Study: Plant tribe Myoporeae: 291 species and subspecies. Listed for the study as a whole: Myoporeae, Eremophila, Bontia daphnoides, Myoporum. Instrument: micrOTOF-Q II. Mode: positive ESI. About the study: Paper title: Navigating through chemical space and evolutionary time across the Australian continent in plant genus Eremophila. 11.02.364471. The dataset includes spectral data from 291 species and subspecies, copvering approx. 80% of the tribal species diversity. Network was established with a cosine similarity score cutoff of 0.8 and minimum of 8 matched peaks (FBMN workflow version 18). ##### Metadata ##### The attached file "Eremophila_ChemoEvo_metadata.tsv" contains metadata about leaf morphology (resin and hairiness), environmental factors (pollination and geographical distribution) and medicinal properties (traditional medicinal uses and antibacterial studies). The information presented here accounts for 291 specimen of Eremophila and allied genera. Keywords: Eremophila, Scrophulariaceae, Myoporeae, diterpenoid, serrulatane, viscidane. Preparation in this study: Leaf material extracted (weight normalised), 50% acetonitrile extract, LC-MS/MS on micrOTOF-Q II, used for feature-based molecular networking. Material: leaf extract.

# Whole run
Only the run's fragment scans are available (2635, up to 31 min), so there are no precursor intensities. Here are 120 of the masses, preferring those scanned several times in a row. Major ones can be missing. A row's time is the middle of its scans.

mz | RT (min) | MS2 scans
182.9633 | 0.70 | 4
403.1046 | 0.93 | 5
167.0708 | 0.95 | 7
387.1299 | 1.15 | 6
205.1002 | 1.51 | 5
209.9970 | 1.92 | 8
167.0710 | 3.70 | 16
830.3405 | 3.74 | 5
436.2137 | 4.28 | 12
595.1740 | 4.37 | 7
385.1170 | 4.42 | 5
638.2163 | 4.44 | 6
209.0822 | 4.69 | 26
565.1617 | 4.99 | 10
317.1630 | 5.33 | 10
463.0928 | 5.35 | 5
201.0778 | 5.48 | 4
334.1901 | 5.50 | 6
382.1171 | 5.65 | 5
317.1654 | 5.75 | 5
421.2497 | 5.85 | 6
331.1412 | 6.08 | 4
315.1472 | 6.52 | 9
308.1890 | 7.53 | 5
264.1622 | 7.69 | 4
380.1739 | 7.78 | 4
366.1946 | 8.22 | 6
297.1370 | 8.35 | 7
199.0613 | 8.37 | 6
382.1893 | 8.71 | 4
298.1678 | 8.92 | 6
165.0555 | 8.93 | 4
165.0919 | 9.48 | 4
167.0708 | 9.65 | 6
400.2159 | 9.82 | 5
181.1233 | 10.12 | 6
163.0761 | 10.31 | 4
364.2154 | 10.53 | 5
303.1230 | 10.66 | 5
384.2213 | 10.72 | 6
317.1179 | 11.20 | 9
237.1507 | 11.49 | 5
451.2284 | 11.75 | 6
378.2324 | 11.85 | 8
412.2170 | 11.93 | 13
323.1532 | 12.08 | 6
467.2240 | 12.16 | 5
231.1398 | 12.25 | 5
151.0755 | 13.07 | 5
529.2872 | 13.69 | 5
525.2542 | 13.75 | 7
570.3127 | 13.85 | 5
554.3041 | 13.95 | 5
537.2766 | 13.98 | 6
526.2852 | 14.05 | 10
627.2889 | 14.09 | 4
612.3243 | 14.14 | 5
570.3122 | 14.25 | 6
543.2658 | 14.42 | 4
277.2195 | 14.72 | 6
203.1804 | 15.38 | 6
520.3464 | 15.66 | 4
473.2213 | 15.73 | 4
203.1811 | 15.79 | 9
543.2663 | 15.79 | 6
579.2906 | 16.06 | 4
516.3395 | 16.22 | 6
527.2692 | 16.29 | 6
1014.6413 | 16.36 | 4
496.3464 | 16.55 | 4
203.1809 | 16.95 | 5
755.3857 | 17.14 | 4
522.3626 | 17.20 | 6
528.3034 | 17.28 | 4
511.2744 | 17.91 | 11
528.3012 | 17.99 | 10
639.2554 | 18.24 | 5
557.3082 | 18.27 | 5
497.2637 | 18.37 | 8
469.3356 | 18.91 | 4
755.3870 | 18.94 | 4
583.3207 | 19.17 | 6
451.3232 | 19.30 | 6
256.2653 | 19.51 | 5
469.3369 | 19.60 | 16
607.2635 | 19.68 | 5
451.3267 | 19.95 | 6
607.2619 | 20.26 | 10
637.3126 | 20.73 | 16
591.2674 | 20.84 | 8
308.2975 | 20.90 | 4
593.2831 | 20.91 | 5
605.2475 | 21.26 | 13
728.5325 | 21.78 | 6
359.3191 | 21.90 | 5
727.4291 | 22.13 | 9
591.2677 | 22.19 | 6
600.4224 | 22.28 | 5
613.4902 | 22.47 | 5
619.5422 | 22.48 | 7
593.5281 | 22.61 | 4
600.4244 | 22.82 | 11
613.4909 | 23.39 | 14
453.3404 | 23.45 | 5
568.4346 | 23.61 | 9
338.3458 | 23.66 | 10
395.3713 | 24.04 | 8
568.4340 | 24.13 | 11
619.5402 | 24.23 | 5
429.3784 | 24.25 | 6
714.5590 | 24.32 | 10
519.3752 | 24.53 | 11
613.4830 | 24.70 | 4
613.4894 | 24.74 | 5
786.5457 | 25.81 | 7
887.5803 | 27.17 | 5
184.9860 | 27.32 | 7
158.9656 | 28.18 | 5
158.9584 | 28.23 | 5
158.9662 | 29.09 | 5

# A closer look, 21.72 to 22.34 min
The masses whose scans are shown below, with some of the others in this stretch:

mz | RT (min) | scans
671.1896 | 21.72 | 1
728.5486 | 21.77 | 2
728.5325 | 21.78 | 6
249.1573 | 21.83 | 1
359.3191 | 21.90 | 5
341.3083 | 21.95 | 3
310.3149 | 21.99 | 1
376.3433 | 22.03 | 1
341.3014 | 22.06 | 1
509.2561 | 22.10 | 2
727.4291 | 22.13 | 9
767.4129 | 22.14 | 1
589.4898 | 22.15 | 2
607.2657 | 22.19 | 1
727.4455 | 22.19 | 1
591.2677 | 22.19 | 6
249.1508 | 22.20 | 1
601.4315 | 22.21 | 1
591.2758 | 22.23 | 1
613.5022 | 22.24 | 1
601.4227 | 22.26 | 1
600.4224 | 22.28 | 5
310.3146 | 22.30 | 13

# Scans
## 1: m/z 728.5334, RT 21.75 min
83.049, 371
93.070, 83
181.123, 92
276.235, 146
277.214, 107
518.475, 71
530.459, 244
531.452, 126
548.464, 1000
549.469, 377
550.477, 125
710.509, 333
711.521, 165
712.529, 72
Likely the lipid HexCer 34:3;O4 (C40H73NO10, [M+H]+). This scan alone may not settle the call.
Peak assignments:
  83.049 C5H7O+
  93.070 C7H9+
  181.123 C11H17O2+
  277.214 C18H29O2+
  530.459 C34H60NO3+
  531.452 C38H59O+
  548.464 C34H62NO4+
  550.477 C34H64NO4+

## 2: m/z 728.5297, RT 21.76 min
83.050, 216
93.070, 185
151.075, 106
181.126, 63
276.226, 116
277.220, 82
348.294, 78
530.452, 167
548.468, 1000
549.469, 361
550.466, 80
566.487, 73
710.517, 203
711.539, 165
Likely the lipid HexCer 34:3;O4 (C40H73NO10, [M+H]+). This scan alone may not settle the call.
Peak assignments:
  83.050 C5H7O+
  93.070 C7H9+
  151.075 C9H11O2+
  548.468 C34H62NO4+
  550.466 C30H64NO7+
  566.487 C38H64NO2+
  710.517 C40H72NO9+

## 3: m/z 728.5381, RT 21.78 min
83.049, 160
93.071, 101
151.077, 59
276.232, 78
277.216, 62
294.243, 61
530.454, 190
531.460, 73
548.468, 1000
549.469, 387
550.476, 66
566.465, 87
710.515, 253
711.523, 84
Likely formula C40H73NO10 ([M+H]+, ion C40H74NO10+). Likely class: Sphingolipids. This scan alone may not settle the call.
Peak assignments:
  83.049 C5H7O+
  93.071 C7H9+
  276.232 C18H30NO+
  277.216 C18H29O2+
  294.243 C18H32NO2+
  530.454 C34H60NO3+
  548.468 C34H62NO4+
  566.465 C30H64NO8+
  710.515 C40H72NO9+

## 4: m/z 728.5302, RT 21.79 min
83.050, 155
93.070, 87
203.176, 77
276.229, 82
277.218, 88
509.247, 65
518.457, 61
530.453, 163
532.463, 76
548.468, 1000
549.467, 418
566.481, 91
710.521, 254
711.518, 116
Likely formula C40H73NO10 ([M+H]+, ion C40H74NO10+). This scan alone may not settle the call.
Peak assignments:
  83.050 C5H7O+
  93.070 C7H9+
  276.229 C18H30NO+
  277.218 C18H29O2+
  518.457 C33H60NO3+
  530.453 C34H60NO3+
  548.468 C34H62NO4+
  566.481 C34H64NO5+
  710.521 C40H72NO9+

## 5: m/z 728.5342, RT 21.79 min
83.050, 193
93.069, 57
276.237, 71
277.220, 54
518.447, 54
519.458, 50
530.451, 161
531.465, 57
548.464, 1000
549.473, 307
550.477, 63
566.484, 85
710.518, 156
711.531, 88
Likely formula C40H73NO10 ([M+H]+, ion C40H74NO10+). Likely class: Sphingolipids.
Peak assignments:
  83.050 C5H7O+
  93.069 C7H9+
  548.464 C34H62NO4+
  549.473 C31H65O7+
  710.518 C40H72NO9+

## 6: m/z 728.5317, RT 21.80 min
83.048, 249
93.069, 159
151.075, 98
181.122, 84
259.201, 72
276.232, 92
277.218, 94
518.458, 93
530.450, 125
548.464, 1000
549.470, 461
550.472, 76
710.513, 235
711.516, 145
Likely the lipid HexCer 34:3;O4 (C40H73NO10, [M+H]+).
Peak assignments:
  83.048 C5H7O+
  93.069 C7H9+
  151.075 C9H11O2+
  181.122 C11H17O2+
  276.232 C18H30NO+
  277.218 C18H29O2+
  518.458 C33H60NO3+
  548.464 C34H62NO4+
  710.513 C40H72NO9+

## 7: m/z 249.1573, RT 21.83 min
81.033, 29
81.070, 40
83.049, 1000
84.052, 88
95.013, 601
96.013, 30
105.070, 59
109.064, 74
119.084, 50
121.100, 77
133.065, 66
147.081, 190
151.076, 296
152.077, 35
Low-mass fragments fit 95.013 C5H3O2+.

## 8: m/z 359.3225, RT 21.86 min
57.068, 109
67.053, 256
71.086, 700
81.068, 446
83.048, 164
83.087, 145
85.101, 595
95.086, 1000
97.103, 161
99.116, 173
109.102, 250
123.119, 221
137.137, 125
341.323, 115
Low-mass fragments fit 109.102 C8H13+, 99.116 C7H15+, 95.086 C7H11+, 85.101 C6H13+, 83.087 C6H11+, 71.086 C5H11+.

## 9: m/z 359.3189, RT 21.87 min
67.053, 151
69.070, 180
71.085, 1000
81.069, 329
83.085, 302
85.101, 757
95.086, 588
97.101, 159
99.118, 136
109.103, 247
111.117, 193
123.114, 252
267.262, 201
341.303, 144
[M+H]+ of MG 18:0, C21H42O4.
Peak assignments:
  67.053 C5H7+
  69.070 C5H9+
  71.085 C5H11+
  81.069 C6H9+
  83.085 C6H11+
  85.101 C6H13+
  95.086 C7H11+
  97.101 C7H13+
  111.117 C8H15+
  341.303 C21H41O3+

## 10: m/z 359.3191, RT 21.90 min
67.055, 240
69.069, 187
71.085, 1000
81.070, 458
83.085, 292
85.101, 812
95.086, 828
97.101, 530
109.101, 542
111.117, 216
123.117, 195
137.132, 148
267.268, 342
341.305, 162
[M+H]+ of MG 18:0, C21H42O4; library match, given at the level the spectrum supports.
Peak assignments:
  67.055 C5H7+
  69.069 C5H9+
  71.085 C5H11+
  81.070 C6H9+
  83.085 C6H11+
  85.101 C6H13+
  95.086 C7H11+
  97.101 C7H13+
  109.101 C8H13+
  111.117 C8H15+
  123.117 C9H15+
  137.132 C10H17+
  267.268 C18H35O+
  341.305 C21H41O3+

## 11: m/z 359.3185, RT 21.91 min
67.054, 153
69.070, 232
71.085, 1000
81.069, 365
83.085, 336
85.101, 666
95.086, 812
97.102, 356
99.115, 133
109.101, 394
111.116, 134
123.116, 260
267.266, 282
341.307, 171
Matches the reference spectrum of MG 18:0: C21H42O4, ion [M+H]+.
Peak assignments:
  67.054 C5H7+
  69.070 C5H9+
  71.085 C5H11+
  81.069 C6H9+
  83.085 C6H11+
  85.101 C6H13+
  95.086 C7H11+
  97.102 C7H13+
  99.115 C7H15+
  109.101 C8H13+
  111.116 C8H15+
  123.116 C9H15+
  267.266 C18H35O+
  341.307 C21H41O3+

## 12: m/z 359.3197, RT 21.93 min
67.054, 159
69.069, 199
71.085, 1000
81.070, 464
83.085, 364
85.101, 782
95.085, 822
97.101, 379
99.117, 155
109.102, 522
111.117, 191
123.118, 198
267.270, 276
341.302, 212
[M+H]+ of MG 18:0, C21H42O4.
Peak assignments:
  67.054 C5H7+
  69.069 C5H9+
  71.085 C5H11+
  81.070 C6H9+
  83.085 C6H11+
  85.101 C6H13+
  95.085 C7H11+
  97.101 C7H13+
  99.117 C7H15+
  109.102 C8H13+
  111.117 C8H15+
  267.270 C18H35O+
  341.302 C21H41O3+

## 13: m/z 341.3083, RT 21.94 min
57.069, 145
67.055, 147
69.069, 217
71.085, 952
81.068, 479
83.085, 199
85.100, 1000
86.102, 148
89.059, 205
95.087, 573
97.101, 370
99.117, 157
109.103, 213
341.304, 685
Comes out with scan 9, and the two masses fit one molecule, C21H42O4, as [M+H]+ there and [M+H-H2O]+ here. Likely the lipid MG 18:0 (C21H42O4, [M+H-H2O]+).
Peak assignments:
  57.069 C4H9+
  67.055 C5H7+
  69.069 C5H9+
  71.085 C5H11+
  81.068 C6H9+
  83.085 C6H11+
  85.100 C6H13+
  95.087 C7H11+
  97.101 C7H13+
  99.117 C7H15+
  341.304 C21H41O3+ precursor

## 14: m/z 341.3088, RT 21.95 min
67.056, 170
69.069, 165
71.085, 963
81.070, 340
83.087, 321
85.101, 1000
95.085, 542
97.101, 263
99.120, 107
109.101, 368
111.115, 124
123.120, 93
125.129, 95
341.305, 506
Appears at about the same time as scan 9, and the two masses fit one molecule, C21H42O4, as [M+H]+ there and [M+H-H2O]+ here. That would make the ion C21H41O3+.
Peak assignments:
  69.069 C5H9+
  71.085 C5H11+
  81.070 C6H9+
  85.101 C6H13+
  95.085 C7H11+
  97.101 C7H13+
  109.101 C8H13+
  111.115 C8H15+
  341.305 C21H41O3+ precursor

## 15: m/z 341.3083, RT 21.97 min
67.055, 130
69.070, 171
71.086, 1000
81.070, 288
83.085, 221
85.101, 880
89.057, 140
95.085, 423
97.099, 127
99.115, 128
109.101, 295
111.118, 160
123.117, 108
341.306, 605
Appears at about the same time as scan 9, and together they fit one molecule, C21H42O4, as [M+H]+ there and [M+H-H2O]+ here. That would make the ion C21H41O3+.
Peak assignments:
  67.055 C5H7+
  69.070 C5H9+
  71.086 C5H11+
  81.070 C6H9+
  83.085 C6H11+
  85.101 C6H13+
  95.085 C7H11+
  109.101 C8H13+
  123.117 C9H15+
  341.306 C21H41O3+ precursor

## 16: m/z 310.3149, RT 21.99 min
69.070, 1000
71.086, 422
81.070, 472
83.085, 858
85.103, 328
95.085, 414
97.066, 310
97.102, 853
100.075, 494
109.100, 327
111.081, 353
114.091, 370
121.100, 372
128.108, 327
Tentative composition C20H40NO+.
Peak assignments:
  69.070 C5H9+
  71.086 C5H11+
  81.070 C6H9+
  83.085 C6H11+
  95.085 C7H11+
  97.066 C6H9O+
  97.102 C7H13+
  100.075 C5H10NO+
  109.100 C8H13+
  111.081 C7H11O+
  114.091 C6H12NO+
  121.100 C9H13+

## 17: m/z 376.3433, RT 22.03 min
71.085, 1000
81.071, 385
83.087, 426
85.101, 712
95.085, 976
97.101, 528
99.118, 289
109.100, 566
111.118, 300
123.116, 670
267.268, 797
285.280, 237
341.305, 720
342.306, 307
Level 3: C21H42O4 | [M+NH4]+ | MG 18:0 or isomer. Class: monoacylglycerol.
Peak assignments:
  71.085 C5H11+
  83.087 C6H11+
  85.101 C6H13+
  95.085 C7H11+
  97.101 C7H13+
  99.118 C7H15+
  109.100 C8H13+
  111.118 C8H15+
  123.116 C9H15+
  267.268 C18H35O+
  285.280 C18H37O2+
  341.305 C21H41O3+

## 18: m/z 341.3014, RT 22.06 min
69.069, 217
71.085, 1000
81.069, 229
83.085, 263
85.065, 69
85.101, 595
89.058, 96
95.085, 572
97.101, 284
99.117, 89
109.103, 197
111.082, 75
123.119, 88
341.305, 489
Low-mass fragments fit 99.117 C7H15+, 97.101 C7H13+, 89.058 C4H9O2+, 85.101 C6H13+, 83.085 C6H11+, 71.085 C5H11+, 69.069 C5H9+. Tentative formulas, best first: C20H41N2S+ 0.08.

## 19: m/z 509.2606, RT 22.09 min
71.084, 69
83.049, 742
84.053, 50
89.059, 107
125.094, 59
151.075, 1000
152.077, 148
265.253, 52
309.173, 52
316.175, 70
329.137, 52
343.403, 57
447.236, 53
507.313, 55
Low-mass fragments fit 89.059 C4H9O2+, 71.084 C5H11+.

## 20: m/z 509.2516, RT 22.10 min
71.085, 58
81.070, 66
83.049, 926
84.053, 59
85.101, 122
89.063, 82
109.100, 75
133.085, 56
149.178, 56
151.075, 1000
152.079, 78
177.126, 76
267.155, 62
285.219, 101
Low-mass fragments fit 85.101 C6H13+, 81.070 C6H9+, 71.085 C5H11+.

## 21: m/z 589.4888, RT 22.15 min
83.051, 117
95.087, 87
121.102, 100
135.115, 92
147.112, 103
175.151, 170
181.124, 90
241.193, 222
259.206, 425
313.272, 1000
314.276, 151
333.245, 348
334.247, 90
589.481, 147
Likely formula C37H64O5 ([M+H]+, ion C37H65O5+). Likely class: Glycerolipids.
Peak assignments:
  121.102 C9H13+
  135.115 C10H15+
  241.193 C18H25+
  259.206 C18H27O+
  313.272 C19H37O3+
  333.245 C21H33O3+
  589.481 C37H65O5+ precursor

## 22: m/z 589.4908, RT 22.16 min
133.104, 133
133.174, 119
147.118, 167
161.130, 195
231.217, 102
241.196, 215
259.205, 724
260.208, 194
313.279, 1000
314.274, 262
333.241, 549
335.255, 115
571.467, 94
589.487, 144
Ion formula C37H65O5+; adduct and structure open.

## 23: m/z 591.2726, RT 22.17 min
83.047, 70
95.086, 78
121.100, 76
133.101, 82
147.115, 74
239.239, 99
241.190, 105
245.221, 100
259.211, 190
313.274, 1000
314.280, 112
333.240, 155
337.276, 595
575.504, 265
Low-mass fragments fit 95.086 C7H11+.

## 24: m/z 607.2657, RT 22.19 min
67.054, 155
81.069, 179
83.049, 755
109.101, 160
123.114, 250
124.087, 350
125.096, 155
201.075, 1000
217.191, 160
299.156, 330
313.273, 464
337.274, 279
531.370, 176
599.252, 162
Low-mass fragments fit 109.101 C8H13+.

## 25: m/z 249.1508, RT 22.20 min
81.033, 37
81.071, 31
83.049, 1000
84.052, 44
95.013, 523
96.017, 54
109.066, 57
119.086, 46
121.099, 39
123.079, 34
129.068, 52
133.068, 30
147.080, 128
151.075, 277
Likely formula C15H20O3 ([M+H]+, ion C15H21O3+).
Chance of each structure for C15H20O3 [M+H]+:
  Dehydrongaione, CC(C)=CC(=O)CC1(C)CCC(c2ccoc2)O1 0.24
  1-(furan-3-yl)-4,8-dimethylnon-7-ene-1,6-dione, CC(C)=CC(=O)CC(C)CCC(=O)c1ccoc1 0.08
  CC(C)=CC(=O)C1C(C)CCC1(O)c1ccoc1 0.07
  something else 0.61
Peak assignments:
  83.049 C5H7O+
  95.013 C5H3O2+
  109.066 C7H9O+
  119.086 C9H11+
  129.068 C10H9+
  147.080 C10H11O+
  151.075 C9H11O2+

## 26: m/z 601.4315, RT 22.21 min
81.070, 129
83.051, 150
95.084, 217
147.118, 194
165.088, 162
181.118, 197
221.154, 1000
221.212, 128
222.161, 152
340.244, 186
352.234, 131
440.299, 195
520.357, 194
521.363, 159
Low-mass fragments fit 81.070 C6H9+.

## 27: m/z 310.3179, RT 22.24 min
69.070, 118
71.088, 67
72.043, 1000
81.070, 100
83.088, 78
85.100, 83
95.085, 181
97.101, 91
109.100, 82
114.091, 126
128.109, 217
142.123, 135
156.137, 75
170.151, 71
Low-mass fragments fit 97.101 C7H13+, 85.100 C6H13+, 81.070 C6H9+, 72.043 C3H6NO+, 69.070 C5H9+.

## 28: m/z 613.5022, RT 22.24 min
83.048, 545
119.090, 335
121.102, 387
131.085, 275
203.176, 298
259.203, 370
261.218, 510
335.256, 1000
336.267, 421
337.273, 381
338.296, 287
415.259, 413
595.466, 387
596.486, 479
Low-mass fragments fit 121.102 C9H13+.

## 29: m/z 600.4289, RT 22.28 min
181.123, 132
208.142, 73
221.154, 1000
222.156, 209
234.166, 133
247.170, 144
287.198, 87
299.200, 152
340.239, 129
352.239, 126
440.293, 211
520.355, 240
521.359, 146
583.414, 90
No confident match or formula.

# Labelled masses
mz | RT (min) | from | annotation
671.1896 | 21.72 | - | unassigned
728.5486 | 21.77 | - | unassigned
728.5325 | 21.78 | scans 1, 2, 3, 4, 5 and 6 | likely HexCer 34:3;O4, C40H73NO10 [M+H]+
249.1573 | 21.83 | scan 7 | unassigned
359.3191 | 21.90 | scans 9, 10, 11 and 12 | MG 18:0, C21H42O4 [M+H]+
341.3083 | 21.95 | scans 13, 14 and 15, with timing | probably [M+H-H2O]+ of the molecule that gives 359.3191 (MG 18:0)
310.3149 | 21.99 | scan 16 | tentatively C20H40NO+
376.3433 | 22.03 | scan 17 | tentatively MG 18:0 or an isomer, C21H42O4 [M+NH4]+
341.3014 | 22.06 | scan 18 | unassigned
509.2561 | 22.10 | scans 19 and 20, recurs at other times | unassigned (perhaps background, or a peak's tail)
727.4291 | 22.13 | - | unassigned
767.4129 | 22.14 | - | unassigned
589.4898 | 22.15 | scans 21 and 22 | probably C37H64O5 [M+H]+
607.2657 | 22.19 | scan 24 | unassigned
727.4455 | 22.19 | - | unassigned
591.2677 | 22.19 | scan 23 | unassigned
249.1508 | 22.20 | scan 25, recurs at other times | probably C15H20O3 [M+H]+ (perhaps background, or a peak's tail)
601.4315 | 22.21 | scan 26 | unassigned
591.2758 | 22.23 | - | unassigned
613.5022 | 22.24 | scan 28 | unassigned
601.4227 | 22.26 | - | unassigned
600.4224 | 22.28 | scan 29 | unassigned
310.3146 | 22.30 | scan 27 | unassigned

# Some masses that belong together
- At 21.90 min, 2 masses probably come from one molecule, MG 18:0 (C21H42O4): 359.3191 [M+H]+ and 341.3083 [M+H-H2O]+.